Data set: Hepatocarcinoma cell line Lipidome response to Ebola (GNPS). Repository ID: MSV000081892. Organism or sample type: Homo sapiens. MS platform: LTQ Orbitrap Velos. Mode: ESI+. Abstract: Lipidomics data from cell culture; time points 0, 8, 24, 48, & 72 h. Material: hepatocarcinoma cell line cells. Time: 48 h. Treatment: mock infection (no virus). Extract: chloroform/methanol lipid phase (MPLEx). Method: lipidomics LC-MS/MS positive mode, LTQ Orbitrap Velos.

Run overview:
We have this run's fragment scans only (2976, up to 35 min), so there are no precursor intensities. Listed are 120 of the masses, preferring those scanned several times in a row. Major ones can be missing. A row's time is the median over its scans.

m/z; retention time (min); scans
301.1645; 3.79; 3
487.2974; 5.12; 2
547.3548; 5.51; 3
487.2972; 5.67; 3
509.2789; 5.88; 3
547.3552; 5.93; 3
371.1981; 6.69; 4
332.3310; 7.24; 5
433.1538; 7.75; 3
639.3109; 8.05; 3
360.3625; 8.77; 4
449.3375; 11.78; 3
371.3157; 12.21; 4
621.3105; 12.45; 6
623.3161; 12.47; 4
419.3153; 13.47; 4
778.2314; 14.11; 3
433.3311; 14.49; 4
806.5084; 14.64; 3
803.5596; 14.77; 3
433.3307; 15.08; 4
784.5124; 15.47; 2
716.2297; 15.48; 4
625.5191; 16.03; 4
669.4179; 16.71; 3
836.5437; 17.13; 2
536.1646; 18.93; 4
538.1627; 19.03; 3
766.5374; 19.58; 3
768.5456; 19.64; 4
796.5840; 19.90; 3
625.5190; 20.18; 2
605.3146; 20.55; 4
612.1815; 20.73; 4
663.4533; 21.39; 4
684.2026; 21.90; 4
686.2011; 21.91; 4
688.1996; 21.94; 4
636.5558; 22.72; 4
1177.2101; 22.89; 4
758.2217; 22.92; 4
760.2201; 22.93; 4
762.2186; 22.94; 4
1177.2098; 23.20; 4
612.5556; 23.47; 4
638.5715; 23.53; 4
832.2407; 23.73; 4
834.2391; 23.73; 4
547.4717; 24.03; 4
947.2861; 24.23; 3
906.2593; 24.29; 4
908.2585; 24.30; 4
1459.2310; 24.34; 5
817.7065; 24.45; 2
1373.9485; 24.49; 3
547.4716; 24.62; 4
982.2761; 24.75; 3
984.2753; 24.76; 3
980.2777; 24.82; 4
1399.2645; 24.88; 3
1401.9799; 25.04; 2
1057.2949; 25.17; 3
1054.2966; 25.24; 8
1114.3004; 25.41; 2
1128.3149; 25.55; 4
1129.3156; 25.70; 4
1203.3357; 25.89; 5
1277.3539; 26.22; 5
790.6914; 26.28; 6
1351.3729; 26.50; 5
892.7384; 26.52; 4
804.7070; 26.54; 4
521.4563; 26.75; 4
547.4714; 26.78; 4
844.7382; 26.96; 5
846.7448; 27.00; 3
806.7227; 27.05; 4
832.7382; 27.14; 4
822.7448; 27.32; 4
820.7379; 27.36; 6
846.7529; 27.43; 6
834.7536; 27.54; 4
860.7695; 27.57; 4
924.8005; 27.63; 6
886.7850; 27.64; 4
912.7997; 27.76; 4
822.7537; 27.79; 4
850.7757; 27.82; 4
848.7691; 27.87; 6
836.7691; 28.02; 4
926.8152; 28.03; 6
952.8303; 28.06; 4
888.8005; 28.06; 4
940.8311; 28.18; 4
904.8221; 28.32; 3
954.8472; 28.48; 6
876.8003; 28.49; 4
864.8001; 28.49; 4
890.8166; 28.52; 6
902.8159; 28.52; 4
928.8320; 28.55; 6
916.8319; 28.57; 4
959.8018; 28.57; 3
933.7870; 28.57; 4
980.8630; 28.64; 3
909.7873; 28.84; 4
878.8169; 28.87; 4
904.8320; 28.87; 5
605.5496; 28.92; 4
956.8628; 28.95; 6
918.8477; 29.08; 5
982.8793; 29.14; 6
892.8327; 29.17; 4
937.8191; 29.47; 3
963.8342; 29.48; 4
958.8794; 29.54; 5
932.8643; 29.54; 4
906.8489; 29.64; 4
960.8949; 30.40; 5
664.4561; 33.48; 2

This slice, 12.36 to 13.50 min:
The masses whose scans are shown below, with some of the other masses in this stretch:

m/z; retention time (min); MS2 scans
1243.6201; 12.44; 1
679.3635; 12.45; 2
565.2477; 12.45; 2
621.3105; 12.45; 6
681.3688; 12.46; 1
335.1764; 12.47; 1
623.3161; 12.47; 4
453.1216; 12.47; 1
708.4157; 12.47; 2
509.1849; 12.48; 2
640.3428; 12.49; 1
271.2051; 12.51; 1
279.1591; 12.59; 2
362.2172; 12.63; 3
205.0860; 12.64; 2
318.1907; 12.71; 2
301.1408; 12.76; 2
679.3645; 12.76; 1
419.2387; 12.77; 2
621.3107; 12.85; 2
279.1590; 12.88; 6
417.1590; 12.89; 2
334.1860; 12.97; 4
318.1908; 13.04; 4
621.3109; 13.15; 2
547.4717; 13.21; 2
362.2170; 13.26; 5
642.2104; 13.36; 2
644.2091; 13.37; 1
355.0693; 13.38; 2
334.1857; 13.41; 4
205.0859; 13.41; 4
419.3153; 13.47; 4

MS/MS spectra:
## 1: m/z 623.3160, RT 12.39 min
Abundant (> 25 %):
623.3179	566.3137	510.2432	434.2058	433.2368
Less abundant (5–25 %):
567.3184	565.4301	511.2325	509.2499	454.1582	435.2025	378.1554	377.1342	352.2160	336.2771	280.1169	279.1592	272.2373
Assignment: Tentative composition C33H51O7P2+. What was isolated is the M+2 isotope of that ion.

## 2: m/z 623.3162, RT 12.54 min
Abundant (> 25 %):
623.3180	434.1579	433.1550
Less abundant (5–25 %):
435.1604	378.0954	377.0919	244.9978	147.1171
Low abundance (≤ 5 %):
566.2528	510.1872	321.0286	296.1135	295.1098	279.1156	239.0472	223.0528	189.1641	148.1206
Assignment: Tentative composition C33H51O7P2+. What was isolated is the M+2 isotope of that ion.

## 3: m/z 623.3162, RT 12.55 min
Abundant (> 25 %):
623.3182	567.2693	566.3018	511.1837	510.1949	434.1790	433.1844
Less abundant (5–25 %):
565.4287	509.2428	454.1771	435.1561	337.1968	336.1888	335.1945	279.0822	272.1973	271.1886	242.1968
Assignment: Tentative composition C33H51O7P2+. What was isolated is the M+2 isotope of that ion.

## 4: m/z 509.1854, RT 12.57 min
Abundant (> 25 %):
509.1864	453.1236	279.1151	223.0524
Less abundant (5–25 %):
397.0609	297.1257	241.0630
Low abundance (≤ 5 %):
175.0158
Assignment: Reads as metal adduct ion. (p = 0.66)

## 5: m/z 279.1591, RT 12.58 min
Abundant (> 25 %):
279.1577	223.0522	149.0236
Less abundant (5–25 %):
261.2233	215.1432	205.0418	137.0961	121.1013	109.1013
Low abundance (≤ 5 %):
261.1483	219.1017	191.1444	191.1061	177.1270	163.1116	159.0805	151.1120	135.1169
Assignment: [M+H]+ of C16H22O4; a weak lead is Dibutyl phthalate, CCCCOC(=O)c1ccccc1C(=O)OCCCC or something close to it. (p = 0.57). Likely class: Benzene and substituted derivatives.
Peak assignments: m/z 109.1013 C8H13+ (loss of C8H10O4); m/z 121.1013 C9H13+ (loss of C7H10O4); m/z 137.0961 C9H13O+ (loss of C7H10O3); m/z 149.0236 C8H5O3+ (loss of C8H18O); m/z 151.1120 C10H15O+ (loss of C6H8O3); m/z 215.1432 C15H19O+ (loss of CH2O2 + H2O); m/z 219.1017 C13H15O3+ (loss of C3H8O); m/z 279.1577 C16H23O4+ (precursor)

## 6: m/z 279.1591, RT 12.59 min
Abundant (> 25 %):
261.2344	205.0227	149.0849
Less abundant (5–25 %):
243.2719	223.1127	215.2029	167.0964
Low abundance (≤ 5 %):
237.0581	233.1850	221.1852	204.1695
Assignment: The ion is C16H23O4+. A better scan would help confirm this. Some main peaks are unassigned, so the spectrum may be mixed.

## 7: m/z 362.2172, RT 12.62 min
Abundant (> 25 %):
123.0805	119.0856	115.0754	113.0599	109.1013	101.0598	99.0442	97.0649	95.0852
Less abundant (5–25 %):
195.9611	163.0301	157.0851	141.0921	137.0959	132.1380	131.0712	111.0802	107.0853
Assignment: Ion C17H32NO7+, likely [M+NH4]+ of C17H28O7; structure open. (p = 0.79).
Peak assignments: m/z 95.0852 C7H11+; m/z 97.0649 C6H9O+; m/z 99.0442 C5H7O2+; m/z 101.0598 C5H9O2+; m/z 107.0853 C8H11+; m/z 109.1013 C8H13+; m/z 111.0802 C7H11O+; m/z 113.0599 C6H9O2+; m/z 115.0754 C6H11O2+; m/z 119.0856 C9H11+; m/z 123.0805 C8H11O+; m/z 131.0712 C6H11O3+; m/z 137.0959 C9H13O+; m/z 141.0921 C8H13O2+

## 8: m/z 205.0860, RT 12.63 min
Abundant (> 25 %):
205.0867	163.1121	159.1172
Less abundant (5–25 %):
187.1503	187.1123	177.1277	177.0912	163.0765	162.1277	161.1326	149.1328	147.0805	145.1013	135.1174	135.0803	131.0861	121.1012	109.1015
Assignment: Tentative composition C12H13O3+. A better scan would help confirm this.

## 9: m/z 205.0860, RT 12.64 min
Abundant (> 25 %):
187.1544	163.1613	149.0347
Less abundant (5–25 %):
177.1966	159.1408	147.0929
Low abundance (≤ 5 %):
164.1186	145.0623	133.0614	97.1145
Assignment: Tentative composition C12H13O3+. A better scan would help confirm this. Some main peaks are unassigned, so the spectrum may be mixed.

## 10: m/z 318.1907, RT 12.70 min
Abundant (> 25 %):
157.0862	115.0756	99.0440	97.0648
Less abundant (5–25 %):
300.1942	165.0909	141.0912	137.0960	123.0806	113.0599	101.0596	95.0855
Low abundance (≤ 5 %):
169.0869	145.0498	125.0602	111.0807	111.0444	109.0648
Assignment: Ion C15H28NO6+, likely [M+NH4]+ of C15H24O6; structure open. (p = 0.87).
Peak assignments: m/z 95.0855 C7H11+; m/z 97.0648 C6H9O+; m/z 99.0440 C5H7O2+; m/z 101.0596 C5H9O2+; m/z 109.0648 C7H9O+; m/z 111.0444 C6H7O2+; m/z 113.0599 C6H9O2+; m/z 115.0756 C6H11O2+; m/z 123.0806 C8H11O+ (loss of C7H17NO5); m/z 125.0602 C7H9O2+ (loss of C8H19NO4); m/z 137.0960 C9H13O+ (loss of C6H15NO5); m/z 141.0912 C8H13O2+ (loss of C7H15NO4); m/z 145.0498 C6H9O4+ (loss of C9H19NO2); m/z 157.0862 C8H13O3+ (loss of C7H15NO3); m/z 165.0909 C10H13O2+; m/z 169.0869 C9H13O3+ (loss of C6H15NO3)
Structure candidates for C15H24O6 [M+NH4]+, most likely first: CC=COC1C(C2COC(C)(C)O2)OC2OC(C)(C)OC21, p=0.11; something else, p=0.89

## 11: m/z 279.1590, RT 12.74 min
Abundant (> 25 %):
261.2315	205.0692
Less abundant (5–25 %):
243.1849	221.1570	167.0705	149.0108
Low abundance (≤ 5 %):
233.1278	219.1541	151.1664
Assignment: The ion is C16H23O4+. A better scan would help confirm this. Some main peaks are unassigned, so the spectrum may be mixed.

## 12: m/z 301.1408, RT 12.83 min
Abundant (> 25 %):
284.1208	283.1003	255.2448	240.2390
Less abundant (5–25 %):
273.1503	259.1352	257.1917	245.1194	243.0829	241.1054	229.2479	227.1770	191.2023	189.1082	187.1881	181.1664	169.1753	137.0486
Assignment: Tentative composition C16H22NaO4+. Some main peaks are unassigned, so the spectrum may be mixed.

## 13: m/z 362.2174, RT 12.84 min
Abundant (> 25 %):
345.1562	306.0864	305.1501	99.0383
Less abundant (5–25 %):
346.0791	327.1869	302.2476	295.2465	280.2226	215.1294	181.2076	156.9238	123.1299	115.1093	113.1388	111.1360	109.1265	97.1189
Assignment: The ion is C17H32NO7+. A better scan would help confirm this. Some main peaks are unassigned, so the spectrum may be mixed.

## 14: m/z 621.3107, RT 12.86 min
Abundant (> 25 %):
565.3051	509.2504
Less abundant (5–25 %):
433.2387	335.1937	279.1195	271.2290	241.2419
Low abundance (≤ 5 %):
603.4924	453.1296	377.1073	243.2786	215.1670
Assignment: The ion is C33H51O7P2+. A better scan would help confirm this.

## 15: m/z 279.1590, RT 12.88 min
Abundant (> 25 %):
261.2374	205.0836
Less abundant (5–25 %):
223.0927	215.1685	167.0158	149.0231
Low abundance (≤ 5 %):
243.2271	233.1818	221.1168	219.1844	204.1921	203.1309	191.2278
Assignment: The ion is C16H23O4+. Some main peaks are unassigned, so the spectrum may be mixed.

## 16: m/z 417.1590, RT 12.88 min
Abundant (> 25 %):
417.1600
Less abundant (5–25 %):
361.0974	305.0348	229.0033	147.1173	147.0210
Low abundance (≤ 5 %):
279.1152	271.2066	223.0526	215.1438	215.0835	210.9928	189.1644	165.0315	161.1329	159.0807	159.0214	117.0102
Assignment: [M+H]+ of C19H30O6P2; best candidate, uncertain: CC(C)(C)c1ccc(OP2OCC3(COP(O)OC3)CO2)c(C(C)(C)C)c1. (p = 0.58).
Peak assignments: m/z 147.0210 C5H8O3P+; m/z 147.1173 C11H15+; m/z 159.0214 C6H8O3P+; m/z 159.0807 C11H11O+; m/z 161.1329 C12H17+; m/z 189.1644 C14H21+; m/z 210.9928 C5H9O5P2+; m/z 215.0835 C10H16O3P+; m/z 215.1438 C15H19O+; m/z 223.0526 C11H12O3P+ (loss of C8H19O3P); m/z 229.0033 C5H11O6P2+ (loss of C14H20); m/z 279.1152 C15H20O3P+ (loss of C4H11O3P); m/z 305.0348 C11H15O6P2+ (loss of C8H16); m/z 361.0974 C15H23O6P2+ (loss of C4H8); m/z 417.1600 C19H31O6P2+ (precursor)
Structure candidates for C19H30O6P2 [M+H]+, most likely first: CC(C)(C)c1ccc(OP2OCC3(COP(O)OC3)CO2)c(C(C)(C)C)c1, p=0.58; something else, p=0.42

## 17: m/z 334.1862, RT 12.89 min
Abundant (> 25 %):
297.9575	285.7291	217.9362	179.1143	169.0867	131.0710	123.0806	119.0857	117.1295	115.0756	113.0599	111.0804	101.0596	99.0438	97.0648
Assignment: Ion C15H28NO7+, likely [M+NH4]+ of C15H24O7; structure open. (p = 0.77).
Peak assignments: m/z 97.0648 C6H9O+; m/z 99.0438 C5H7O2+; m/z 101.0596 C5H9O2+; m/z 111.0804 C7H11O+; m/z 113.0599 C6H9O2+; m/z 115.0756 C6H11O2+; m/z 119.0857 C9H11+; m/z 123.0806 C8H11O+; m/z 131.0710 C6H11O3+; m/z 169.0867 C9H13O3+ (loss of C6H15NO4)

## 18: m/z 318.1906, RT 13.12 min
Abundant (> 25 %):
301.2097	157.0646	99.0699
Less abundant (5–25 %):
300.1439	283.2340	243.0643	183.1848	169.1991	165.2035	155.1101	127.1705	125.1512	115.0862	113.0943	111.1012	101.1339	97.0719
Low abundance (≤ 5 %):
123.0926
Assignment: The ion is C15H28NO6+. A better scan would help confirm this. Some main peaks are unassigned, so the spectrum may be mixed.

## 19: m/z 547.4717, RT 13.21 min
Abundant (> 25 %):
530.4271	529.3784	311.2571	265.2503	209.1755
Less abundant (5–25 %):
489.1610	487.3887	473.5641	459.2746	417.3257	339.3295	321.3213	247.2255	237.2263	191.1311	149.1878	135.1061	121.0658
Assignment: Tentative composition C35H63O4+. Some main peaks are unassigned, so the spectrum may be mixed.

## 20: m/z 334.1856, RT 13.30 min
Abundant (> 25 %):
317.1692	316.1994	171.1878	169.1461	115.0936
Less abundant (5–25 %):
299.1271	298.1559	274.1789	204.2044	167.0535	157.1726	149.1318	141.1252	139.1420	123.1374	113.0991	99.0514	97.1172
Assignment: The ion is C15H28NO7+. A better scan would help confirm this. Some main peaks are unassigned, so the spectrum may be mixed.

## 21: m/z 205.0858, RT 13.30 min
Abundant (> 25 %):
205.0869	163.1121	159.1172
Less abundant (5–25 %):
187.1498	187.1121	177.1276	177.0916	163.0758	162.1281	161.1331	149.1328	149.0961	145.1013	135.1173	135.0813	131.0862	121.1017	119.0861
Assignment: Tentative composition C12H13O3+. A better scan would help confirm this.

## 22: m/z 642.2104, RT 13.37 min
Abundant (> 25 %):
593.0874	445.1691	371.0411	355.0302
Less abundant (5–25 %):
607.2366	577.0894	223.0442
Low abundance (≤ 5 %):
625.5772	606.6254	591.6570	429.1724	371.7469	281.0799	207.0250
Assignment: Reads as siloxane background ion. A better scan would help confirm this. (p = 0.93)

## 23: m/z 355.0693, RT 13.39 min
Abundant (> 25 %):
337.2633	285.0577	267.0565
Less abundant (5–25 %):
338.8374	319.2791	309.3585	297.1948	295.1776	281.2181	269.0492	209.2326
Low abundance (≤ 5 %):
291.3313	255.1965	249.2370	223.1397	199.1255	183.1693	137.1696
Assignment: Reads as siloxane background ion. A better scan would help confirm this. (p = 0.93)

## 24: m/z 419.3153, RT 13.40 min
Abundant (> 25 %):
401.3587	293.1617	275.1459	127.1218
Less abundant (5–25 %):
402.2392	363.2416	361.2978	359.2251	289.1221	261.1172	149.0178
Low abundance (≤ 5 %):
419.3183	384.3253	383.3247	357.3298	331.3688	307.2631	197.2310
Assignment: The ion is C26H43O4+. A better scan would help confirm this. Some main peaks are unassigned, so the spectrum may be mixed.

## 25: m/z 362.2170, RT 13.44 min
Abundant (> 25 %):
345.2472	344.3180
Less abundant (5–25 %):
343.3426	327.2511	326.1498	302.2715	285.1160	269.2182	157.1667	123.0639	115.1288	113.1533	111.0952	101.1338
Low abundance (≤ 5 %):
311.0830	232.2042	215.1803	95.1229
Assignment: The ion is C17H32NO7+. A better scan would help confirm this. Some main peaks are unassigned, so the spectrum may be mixed.

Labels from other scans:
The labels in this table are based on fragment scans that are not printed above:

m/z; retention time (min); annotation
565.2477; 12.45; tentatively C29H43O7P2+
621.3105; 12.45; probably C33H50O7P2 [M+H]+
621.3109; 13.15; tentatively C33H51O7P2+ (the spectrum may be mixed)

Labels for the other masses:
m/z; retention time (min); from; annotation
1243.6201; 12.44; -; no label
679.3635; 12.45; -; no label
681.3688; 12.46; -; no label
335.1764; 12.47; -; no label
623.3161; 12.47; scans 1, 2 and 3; perhaps an isotope peak of C33H51O7P2+
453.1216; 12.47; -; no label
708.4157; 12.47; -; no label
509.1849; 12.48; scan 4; probably a metal adduct ion
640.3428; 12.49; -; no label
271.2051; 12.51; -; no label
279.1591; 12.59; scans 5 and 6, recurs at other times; tentatively Dibutyl phthalate or an isomer, C16H22O4 [M+H]+, usually a lab contaminant (perhaps background, or a peak's tail)
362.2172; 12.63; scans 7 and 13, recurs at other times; probably C17H28O7 [M+NH4]+ (perhaps background, or a peak's tail)
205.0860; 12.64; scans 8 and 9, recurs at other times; tentatively C12H13O3+ (perhaps background, or a peak's tail)
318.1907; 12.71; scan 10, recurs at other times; probably C15H24O6 [M+NH4]+ (perhaps background, or a peak's tail)
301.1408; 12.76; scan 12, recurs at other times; tentatively C16H22NaO4+ (the spectrum may be mixed) (perhaps background, or a peak's tail)
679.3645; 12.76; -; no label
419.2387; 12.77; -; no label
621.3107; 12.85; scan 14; probably C33H51O7P2+
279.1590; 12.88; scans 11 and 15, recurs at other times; probably C16H23O4+ (the spectrum may be mixed) (perhaps background, or a peak's tail)
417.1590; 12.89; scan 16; tentatively CC(C)(C)c1ccc(OP2OCC3(COP(O)OC3)CO2)c(C(C)(C)C)c1, C19H30O6P2 [M+H]+, usually a lab contaminant
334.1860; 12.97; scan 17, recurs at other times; probably C15H24O7 [M+NH4]+ (perhaps background, or a peak's tail)
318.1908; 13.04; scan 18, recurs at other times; probably C15H28NO6+ (the spectrum may be mixed) (perhaps background, or a peak's tail)
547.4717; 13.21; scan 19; tentatively C35H63O4+ (the spectrum may be mixed)
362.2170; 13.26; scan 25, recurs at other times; probably C17H32NO7+ (the spectrum may be mixed) (perhaps background, or a peak's tail)
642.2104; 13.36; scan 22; probably a siloxane background ion
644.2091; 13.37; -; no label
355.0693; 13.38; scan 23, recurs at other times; probably a siloxane background ion (perhaps background, or a peak's tail)
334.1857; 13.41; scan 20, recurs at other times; probably C15H28NO7+ (the spectrum may be mixed) (perhaps background, or a peak's tail)
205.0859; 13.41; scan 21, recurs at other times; tentatively C12H13O3+ (perhaps background, or a peak's tail)
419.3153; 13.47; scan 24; probably C26H43O4+ (the spectrum may be mixed)